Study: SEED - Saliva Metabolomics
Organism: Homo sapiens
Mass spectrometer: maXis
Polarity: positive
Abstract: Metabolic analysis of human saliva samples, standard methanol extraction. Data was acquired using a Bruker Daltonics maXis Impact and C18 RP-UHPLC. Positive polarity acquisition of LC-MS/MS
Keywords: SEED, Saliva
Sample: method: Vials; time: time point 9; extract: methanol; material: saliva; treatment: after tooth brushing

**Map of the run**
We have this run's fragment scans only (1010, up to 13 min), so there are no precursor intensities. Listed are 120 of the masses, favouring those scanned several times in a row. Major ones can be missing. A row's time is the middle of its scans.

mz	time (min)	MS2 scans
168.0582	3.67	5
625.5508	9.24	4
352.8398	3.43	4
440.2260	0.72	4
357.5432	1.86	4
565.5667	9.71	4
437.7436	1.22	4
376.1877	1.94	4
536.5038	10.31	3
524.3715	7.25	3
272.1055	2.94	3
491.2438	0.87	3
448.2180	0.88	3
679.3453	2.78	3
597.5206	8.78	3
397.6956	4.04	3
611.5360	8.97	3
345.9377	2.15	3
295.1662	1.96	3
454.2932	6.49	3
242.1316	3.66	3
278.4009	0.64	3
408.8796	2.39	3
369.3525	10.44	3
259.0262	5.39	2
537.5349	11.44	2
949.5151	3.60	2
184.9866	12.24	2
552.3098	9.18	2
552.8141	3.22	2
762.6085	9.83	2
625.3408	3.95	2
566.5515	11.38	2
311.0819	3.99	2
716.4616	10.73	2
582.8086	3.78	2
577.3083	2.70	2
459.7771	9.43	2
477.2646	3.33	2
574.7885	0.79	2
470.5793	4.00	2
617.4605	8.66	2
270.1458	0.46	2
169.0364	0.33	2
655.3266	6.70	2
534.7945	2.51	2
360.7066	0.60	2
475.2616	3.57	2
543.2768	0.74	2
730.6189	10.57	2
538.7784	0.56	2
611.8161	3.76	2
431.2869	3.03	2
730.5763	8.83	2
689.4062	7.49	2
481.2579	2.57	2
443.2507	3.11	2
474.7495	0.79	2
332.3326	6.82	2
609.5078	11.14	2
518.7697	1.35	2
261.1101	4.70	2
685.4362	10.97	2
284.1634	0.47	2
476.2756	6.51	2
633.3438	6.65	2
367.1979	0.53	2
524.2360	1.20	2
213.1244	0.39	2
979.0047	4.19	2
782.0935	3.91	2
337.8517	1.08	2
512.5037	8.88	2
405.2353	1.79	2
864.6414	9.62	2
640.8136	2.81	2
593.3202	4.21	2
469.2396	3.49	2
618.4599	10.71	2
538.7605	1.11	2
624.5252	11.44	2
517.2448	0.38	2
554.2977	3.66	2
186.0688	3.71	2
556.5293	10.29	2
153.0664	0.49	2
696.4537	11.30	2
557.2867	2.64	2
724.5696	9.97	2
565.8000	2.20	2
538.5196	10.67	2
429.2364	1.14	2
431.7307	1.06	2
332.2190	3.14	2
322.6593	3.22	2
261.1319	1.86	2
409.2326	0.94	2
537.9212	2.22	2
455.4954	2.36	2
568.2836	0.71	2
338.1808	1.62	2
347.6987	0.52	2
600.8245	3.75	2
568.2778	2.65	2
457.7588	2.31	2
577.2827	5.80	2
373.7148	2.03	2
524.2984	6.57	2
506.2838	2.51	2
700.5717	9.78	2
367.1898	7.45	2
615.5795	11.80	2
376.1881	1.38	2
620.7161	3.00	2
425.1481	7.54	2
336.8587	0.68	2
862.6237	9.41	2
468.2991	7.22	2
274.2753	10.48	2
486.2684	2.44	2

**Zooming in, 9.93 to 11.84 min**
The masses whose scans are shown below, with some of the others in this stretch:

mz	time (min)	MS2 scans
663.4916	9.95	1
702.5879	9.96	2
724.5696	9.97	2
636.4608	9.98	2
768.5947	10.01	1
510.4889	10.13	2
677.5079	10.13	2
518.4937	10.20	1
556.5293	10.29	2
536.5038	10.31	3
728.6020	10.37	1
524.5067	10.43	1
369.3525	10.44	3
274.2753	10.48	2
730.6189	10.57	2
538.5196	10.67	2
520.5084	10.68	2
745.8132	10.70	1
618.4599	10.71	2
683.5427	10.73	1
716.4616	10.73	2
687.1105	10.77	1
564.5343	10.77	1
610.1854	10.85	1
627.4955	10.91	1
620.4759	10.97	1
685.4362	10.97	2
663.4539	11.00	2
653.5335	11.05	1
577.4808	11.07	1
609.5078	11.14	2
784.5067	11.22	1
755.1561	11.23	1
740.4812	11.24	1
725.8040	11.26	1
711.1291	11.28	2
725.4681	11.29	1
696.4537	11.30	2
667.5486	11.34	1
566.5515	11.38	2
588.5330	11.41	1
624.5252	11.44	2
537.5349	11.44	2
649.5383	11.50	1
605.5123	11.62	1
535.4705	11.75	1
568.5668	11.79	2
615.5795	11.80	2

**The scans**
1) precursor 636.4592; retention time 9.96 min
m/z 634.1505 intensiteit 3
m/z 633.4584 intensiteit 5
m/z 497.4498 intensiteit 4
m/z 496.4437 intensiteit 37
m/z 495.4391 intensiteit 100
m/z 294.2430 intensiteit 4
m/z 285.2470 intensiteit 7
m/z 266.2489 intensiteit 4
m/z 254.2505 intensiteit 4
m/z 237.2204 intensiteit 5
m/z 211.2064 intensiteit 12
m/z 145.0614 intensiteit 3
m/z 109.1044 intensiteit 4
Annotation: PE 28:0, C33H66NO8P, [M+H]+; phosphatidylethanolamine by its class-specific fragments.
Assigned peaks: m/z 495.4391 C31H59O4+ (C2H8NO4P lost); m/z 237.2204 C16H29O+; m/z 211.2064 C14H27O+

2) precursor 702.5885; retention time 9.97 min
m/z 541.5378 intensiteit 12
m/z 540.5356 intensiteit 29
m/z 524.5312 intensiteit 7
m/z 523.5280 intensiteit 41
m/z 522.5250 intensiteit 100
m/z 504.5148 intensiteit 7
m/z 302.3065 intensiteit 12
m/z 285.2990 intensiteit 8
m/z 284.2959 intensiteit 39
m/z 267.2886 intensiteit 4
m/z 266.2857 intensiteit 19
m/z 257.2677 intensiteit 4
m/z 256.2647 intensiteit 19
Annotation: Tentative: HexCer 34:0;O2 (C40H79NO8, [M+H]+).
Assigned peaks: m/z 540.5356 C34H70NO3+ (C6H10O5 lost); m/z 522.5250 C34H68NO2+ (C6H12O6 lost); m/z 504.5148 C34H66NO+ (C6H14O7 lost); m/z 284.2959 C18H38NO+; m/z 266.2857 C18H36N+; m/z 256.2647 C16H34NO+

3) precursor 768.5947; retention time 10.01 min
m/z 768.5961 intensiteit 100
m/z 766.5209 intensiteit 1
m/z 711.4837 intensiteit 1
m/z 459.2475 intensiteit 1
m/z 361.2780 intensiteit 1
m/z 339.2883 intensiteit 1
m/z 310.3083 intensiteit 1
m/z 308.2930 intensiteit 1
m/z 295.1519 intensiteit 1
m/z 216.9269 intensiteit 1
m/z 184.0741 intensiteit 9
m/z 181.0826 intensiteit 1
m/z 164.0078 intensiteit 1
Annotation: Lipid: PC O-36:4 (C44H82NO7P, [M+H]+). Sum composition; the individual chains are not resolved.
Assigned peaks: m/z 768.5961 C44H83NO7P+ (precursor); m/z 339.2883 C21H39O3+; m/z 308.2930 C20H38NO+; m/z 295.1519 C23H19+; m/z 184.0741 C5H15NO4P+

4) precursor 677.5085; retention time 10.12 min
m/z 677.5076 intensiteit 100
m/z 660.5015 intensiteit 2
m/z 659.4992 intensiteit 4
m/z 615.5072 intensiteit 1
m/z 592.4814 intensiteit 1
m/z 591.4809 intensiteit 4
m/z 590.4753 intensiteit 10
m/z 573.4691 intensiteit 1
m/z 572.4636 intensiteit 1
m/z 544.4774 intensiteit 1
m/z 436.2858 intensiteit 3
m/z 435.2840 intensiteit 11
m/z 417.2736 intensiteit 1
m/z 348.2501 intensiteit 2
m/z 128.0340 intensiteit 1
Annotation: Likely formula C37H70N2O7 ([M+Na]+, ion C37H70N2NaO7+). (p = 0.99).
Chance of each structure for C37H70N2O7 [M+Na]+: CC(C)CCCCCCCCCCCC(=O)OC(CCCCCCCCCCCC(C)C)CC(=O)NCC(=O)NC(CO)C(=O)O: 0.48; NAGlySer 15:0/17:0, CCCCCCCCCCCCCCC(=O)OC(CCCCCCCC)CCCCCCCC(=O)NCC(=O)NC(CO)C(=O)O: 0.07; CCCC(C)CCCCCCCCCC(CC(=O)NCC(=O)NC(CO)C(=O)O)OC(=O)CCCCCCCCCCCC(C)C: 0.05; other: 0.40
Assigned peaks: m/z 677.5076 C37H70N2NaO7+ (precursor); m/z 659.4992 C37H68N2NaO6+ (H2O lost); m/z 615.5072 C36H68N2NaO4+ (CH2O3 lost); m/z 572.4636 C34H63NNaO4+ (C3H7NO3 lost); m/z 544.4774 C35H62NO3+; m/z 435.2840 C22H40N2NaO5+; m/z 417.2736 C22H38N2NaO4+; m/z 348.2501 C19H35NNaO3+; m/z 128.0340 C5H6NO3+

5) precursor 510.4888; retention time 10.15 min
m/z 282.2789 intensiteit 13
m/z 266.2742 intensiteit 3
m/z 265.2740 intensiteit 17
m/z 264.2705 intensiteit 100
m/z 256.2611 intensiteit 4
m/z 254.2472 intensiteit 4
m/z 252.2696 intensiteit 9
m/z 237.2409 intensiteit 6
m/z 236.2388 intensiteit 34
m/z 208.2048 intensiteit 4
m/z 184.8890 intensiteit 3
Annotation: Fragments are those of a ceramide. Mass fits Cer 32:1;O2, C32H63NO3, as [M+H]+.
Assigned peaks: m/z 282.2789 C18H36NO+; m/z 264.2705 C18H34N+; m/z 254.2472 C16H32NO+; m/z 252.2696 C17H34N+; m/z 236.2388 C16H30N+; m/z 208.2048 C14H26N+

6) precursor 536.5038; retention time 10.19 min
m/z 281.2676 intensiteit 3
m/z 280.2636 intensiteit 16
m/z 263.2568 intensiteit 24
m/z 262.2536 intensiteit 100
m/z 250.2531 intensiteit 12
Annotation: Likely formula C34H65NO3 ([M+H]+, ion C34H66NO3+). (p = 0.99). Likely class: Sphingolipids.
Assigned peaks: m/z 280.2636 C18H34NO+; m/z 262.2536 C18H32N+; m/z 250.2531 C17H32N+

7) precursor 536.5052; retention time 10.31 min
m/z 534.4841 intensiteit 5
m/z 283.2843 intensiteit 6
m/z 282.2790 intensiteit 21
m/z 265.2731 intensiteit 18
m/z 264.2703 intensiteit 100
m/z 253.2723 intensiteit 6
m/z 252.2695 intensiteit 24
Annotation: Lipid: Cer 18:1;O2/16:1 (C34H65NO3, [M+H]+).
Assigned peaks: m/z 282.2790 C18H36NO+; m/z 264.2703 C18H34N+; m/z 252.2695 C17H34N+

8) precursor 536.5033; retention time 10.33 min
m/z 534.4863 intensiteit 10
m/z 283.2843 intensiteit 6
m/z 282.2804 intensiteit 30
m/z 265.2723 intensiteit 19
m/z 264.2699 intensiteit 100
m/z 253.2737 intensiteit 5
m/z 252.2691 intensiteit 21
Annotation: ceramide; Cer 18:1;O2/16:1; C34H65NO3; [M+H]+.
Assigned peaks: m/z 282.2804 C18H36NO+; m/z 264.2699 C18H34N+; m/z 252.2691 C17H34N+

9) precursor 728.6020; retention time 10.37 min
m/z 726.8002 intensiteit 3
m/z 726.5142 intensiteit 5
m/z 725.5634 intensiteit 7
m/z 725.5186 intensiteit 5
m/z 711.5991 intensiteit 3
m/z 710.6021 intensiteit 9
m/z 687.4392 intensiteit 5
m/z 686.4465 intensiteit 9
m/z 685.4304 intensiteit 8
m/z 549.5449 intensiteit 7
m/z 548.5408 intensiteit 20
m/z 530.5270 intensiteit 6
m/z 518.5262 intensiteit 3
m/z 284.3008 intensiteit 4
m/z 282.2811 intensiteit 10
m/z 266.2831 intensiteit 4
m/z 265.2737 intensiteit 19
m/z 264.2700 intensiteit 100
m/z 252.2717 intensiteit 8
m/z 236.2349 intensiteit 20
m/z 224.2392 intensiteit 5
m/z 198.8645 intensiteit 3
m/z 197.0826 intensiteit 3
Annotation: HexCer 18:1;O2/18:0, C42H81NO8, [M+H]+; hexosylceramide by its class-specific fragments.
Assigned peaks: m/z 710.6021 C42H80NO7+ (H2O lost); m/z 548.5408 C36H70NO2+ (C6H12O6 lost); m/z 530.5270 C36H68NO+ (C6H14O7 lost); m/z 282.2811 C18H36NO+; m/z 264.2700 C18H34N+; m/z 252.2717 C17H34N+; m/z 224.2392 C15H30N+

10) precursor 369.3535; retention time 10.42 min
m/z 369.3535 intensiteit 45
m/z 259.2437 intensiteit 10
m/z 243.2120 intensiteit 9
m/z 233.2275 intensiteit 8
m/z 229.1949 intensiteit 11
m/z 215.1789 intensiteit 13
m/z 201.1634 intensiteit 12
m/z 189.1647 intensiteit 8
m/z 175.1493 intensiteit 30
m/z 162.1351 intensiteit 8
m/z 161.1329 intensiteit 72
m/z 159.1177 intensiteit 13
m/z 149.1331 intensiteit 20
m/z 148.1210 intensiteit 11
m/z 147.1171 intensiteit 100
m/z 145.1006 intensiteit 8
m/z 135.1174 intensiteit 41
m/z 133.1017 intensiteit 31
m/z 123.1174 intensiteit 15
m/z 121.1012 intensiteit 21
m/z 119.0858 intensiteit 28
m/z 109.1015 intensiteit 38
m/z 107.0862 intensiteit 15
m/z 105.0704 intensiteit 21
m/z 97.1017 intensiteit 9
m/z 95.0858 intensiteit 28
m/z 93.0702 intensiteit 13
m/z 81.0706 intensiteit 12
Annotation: Composition C27H45+; not identified further. (p = 1.00).
Assigned peaks: m/z 369.3535 C27H45+ (precursor); m/z 259.2437 C19H31+ (C8H14 lost); m/z 243.2120 C18H27+ (C9H18 lost); m/z 233.2275 C17H29+ (C10H16 lost); m/z 229.1949 C17H25+ (C10H20 lost); m/z 215.1789 C16H23+ (C11H22 lost); m/z 201.1634 C15H21+ (C12H24 lost); m/z 189.1647 C14H21+ (C13H24 lost); m/z 175.1493 C13H19+ (C14H26 lost); m/z 161.1329 C12H17+; m/z 159.1177 C12H15+; m/z 149.1331 C11H17+; m/z 147.1171 C11H15+; m/z 145.1006 C11H13+; m/z 135.1174 C10H15+; m/z 133.1017 C10H13+; m/z 123.1174 C9H15+; m/z 121.1012 C9H13+; m/z 119.0858 C9H11+; m/z 109.1015 C8H13+; m/z 107.0862 C8H11+; m/z 105.0704 C8H9+; m/z 97.1017 C7H13+; m/z 95.0858 C7H11+; m/z 93.0702 C7H9+; m/z 81.0706 C6H9+

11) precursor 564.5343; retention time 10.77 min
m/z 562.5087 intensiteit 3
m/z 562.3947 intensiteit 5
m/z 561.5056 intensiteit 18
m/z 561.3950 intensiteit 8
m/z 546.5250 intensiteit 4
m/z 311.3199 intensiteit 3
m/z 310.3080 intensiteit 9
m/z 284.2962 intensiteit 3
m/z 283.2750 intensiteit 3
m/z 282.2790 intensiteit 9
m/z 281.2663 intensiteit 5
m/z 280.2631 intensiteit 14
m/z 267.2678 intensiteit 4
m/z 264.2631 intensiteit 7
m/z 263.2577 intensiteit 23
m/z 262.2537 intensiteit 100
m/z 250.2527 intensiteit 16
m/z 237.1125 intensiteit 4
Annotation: Tentatively the lipid Cer 36:2;O2 (C36H69NO3, [M+H]+). A better scan would help confirm this. (p = 0.62).
Assigned peaks: m/z 282.2790 C18H36NO+; m/z 280.2631 C18H34NO+; m/z 267.2678 C18H35O+; m/z 262.2537 C18H32N+; m/z 250.2527 C17H32N+

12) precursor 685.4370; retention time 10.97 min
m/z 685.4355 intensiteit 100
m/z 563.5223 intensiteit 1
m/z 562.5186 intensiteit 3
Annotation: Composition C42H63NaO4P+; not identified further. This ion alone may not settle the call.

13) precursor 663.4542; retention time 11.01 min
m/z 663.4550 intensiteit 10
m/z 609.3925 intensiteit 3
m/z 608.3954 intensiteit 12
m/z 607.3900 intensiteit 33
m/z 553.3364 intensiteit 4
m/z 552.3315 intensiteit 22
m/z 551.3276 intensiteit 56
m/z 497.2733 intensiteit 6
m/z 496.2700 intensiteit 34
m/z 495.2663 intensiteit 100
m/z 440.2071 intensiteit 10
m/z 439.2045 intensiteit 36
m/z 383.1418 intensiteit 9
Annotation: C42H63O4P, seen as [M+H]+. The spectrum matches Tris(2,4-di-tert-butylphenyl)phosphate, O(c1ccc(C(C)(C)C)cc1C(C)(C)C)P(=O)(Oc1ccc(C(C)(C)C)cc1C(C)(C)C)Oc1ccc(C(C)(C)C)cc1C(C)(C)C (MSI level 2).
Assigned peaks: m/z 663.4550 C42H64O4P+ (precursor); m/z 607.3900 C38H56O4P+ (C4H8 lost); m/z 551.3276 C34H48O4P+ (C8H16 lost); m/z 495.2663 C30H40O4P+ (C12H24 lost); m/z 439.2045 C26H32O4P+; m/z 383.1418 C22H24O4P+

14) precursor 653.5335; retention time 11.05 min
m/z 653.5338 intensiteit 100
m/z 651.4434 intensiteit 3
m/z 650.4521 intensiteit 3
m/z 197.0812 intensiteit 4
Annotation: Tentative composition C39H73O7+. This ion alone may not settle the call.

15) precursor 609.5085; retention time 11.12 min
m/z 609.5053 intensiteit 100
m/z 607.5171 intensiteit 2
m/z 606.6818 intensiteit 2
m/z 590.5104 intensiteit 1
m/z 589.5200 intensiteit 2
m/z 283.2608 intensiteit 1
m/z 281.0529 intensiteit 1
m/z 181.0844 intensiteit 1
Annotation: Reads as inorganic or metal-containing ion. A better scan would help confirm this. (p = 0.78)

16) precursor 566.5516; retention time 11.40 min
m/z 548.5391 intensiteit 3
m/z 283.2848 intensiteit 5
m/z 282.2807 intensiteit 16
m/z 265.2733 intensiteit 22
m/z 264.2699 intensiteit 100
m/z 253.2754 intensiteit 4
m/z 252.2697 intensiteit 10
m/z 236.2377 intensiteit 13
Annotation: [M+H]+ of Cer 18:1;O2/18:0, C36H71NO3 (rule-based lipid annotation).
Assigned peaks: m/z 282.2807 C18H36NO+; m/z 264.2699 C18H34N+; m/z 252.2697 C17H34N+; m/z 236.2377 C16H30N+

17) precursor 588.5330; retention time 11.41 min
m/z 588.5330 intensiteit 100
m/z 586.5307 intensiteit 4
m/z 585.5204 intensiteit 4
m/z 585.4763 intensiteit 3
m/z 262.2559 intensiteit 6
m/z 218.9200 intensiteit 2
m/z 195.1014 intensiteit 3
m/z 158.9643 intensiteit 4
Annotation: Elutes with scan 16, and the two masses fit one molecule, C36H71NO3, as [M+H]+ there and [M+Na]+ here. Without that clue: Tentative composition C38H70NO3+. A better scan would help confirm this.

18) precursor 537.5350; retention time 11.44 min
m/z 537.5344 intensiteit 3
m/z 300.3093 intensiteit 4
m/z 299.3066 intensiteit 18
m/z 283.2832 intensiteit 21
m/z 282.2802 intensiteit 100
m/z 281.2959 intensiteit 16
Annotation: Tentatively N-[2-(hexadecanoylamino)ethyl]hexadecanamide, CCCCCCCCCCCCCCCC(=O)NCCNC(=O)CCCCCCCCCCCCCCC or a related isomer (C34H68N2O2, [M+H]+). (p = 0.68). Likely class: Fatty Acyls.
Assigned peaks: m/z 537.5344 C34H69N2O2+ (precursor); m/z 299.3066 C18H39N2O+; m/z 282.2802 C18H36NO+; m/z 281.2959 C18H37N2+

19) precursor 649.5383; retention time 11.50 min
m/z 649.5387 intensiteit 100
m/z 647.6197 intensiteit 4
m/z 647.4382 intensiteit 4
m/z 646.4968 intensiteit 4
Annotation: Tentative composition C40H73O6+. This ion alone may not settle the call.

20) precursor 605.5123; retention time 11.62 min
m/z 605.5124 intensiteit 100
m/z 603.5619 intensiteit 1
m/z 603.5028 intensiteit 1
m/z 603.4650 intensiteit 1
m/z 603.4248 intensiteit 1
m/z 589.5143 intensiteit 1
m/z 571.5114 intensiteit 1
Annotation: Reads as inorganic or metal-containing ion. A better scan would help confirm this. (p = 0.78)

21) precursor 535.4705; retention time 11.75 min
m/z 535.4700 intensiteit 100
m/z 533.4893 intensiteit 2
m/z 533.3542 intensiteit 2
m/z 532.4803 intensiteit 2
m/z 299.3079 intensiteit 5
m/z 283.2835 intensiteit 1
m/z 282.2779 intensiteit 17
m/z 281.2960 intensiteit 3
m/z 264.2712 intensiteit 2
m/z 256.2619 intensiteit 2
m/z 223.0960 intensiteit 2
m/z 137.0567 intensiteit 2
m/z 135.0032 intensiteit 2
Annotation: Tentative composition C32H64NaO4+. This ion alone may not settle the call.

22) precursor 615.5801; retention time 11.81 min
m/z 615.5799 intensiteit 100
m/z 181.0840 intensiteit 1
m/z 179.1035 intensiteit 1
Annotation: Composition C38H76N2NaO2+; not identified further. This ion alone may not settle the call.

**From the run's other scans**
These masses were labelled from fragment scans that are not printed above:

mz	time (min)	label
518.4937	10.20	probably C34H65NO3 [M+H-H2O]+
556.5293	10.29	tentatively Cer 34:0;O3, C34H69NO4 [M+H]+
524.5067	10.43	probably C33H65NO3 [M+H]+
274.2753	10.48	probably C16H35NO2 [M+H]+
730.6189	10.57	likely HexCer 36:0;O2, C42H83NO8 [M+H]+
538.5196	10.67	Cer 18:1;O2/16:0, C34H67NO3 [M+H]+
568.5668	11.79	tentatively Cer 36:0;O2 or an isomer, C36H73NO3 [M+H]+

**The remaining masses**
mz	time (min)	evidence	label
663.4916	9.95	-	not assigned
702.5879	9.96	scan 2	tentatively HexCer 34:0;O2 or an isomer, C40H79NO8 [M+H]+
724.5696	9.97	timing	probably [M+Na]+ of the molecule that gives 702.5879 (tentatively HexCer 34:0;O2 or an isomer)
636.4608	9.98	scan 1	PE 28:0, C33H66NO8P [M+H]+
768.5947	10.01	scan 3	PC O-36:4, C44H82NO7P [M+H]+
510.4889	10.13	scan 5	Cer 32:1;O2, C32H63NO3 [M+H]+
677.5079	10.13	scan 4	probably C37H70N2O7 [M+Na]+
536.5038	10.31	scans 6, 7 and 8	Cer 18:1;O2/16:1, C34H65NO3 [M+H]+
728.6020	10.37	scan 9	HexCer 18:1;O2/18:0, C42H81NO8 [M+H]+
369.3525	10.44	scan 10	C27H45+
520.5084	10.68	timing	probably [M+H-H2O]+ of the molecule that gives 538.5196 (Cer 18:1;O2/16:0)
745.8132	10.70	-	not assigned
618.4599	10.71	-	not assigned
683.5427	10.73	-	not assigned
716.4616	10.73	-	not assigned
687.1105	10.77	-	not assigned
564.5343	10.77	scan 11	tentatively Cer 36:2;O2, C36H69NO3 [M+H]+
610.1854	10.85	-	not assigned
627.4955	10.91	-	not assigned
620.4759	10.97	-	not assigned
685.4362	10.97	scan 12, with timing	probably [M+Na]+ of the molecule that gives 663.4539 (putatively Tris(2,4-di-tert-butylphenyl)phosphate), usually a lab contaminant
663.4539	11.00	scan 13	putatively Tris(2,4-di-tert-butylphenyl)phosphate, C42H63O4P [M+H]+, usually a lab contaminant
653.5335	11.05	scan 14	tentatively C39H73O7+
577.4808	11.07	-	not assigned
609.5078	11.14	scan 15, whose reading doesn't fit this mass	not assigned
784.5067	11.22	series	probably a PEG-type polymer or detergent, in a series with steps of C2H4O
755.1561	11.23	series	probably a PEG-type polymer or detergent, in a series with steps of C2H4O
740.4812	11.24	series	probably a PEG-type polymer or detergent, in a series with steps of C2H4O
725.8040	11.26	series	probably a PEG-type polymer or detergent, in a series with steps of C2H4O
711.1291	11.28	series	probably a PEG-type polymer or detergent, in a series with steps of C2H4O
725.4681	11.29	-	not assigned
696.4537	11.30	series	probably a PEG-type polymer or detergent, in a series with steps of C2H4O
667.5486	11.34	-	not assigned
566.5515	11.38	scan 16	Cer 18:1;O2/18:0, C36H71NO3 [M+H]+
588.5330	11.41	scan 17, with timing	tentatively C38H70NO3+, though it may just be [M+Na]+ of the molecule that gives 566.5515 (Cer 18:1;O2/18:0)
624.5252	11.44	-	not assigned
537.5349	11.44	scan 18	tentatively N-[2-(hexadecanoylamino)ethyl]hexadecanamide or an isomer, C34H68N2O2 [M+H]+, usually a lab contaminant
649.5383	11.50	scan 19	tentatively C40H73O6+
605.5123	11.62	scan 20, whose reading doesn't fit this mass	not assigned
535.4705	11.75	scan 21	tentatively C32H64NaO4+
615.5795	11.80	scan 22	probably C38H76N2NaO2+

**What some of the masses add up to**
- At 9.96 min, 2 masses probably come from one molecule, tentatively HexCer 34:0;O2 or an isomer (C40H79NO8): 702.5879 [M+H]+ and 724.5696 [M+Na]+.
- At 10.67 min, 2 masses probably come from one molecule, Cer 18:1;O2/16:0 (C34H67NO3): 538.5196 [M+H]+ and 520.5084 [M+H-H2O]+.
- At 11.00 min, 2 masses probably come from one molecule, putatively Tris(2,4-di-tert-butylphenyl)phosphate (C42H63O4P), usually a lab contaminant: 663.4539 [M+H]+ and 685.4362 [M+Na]+.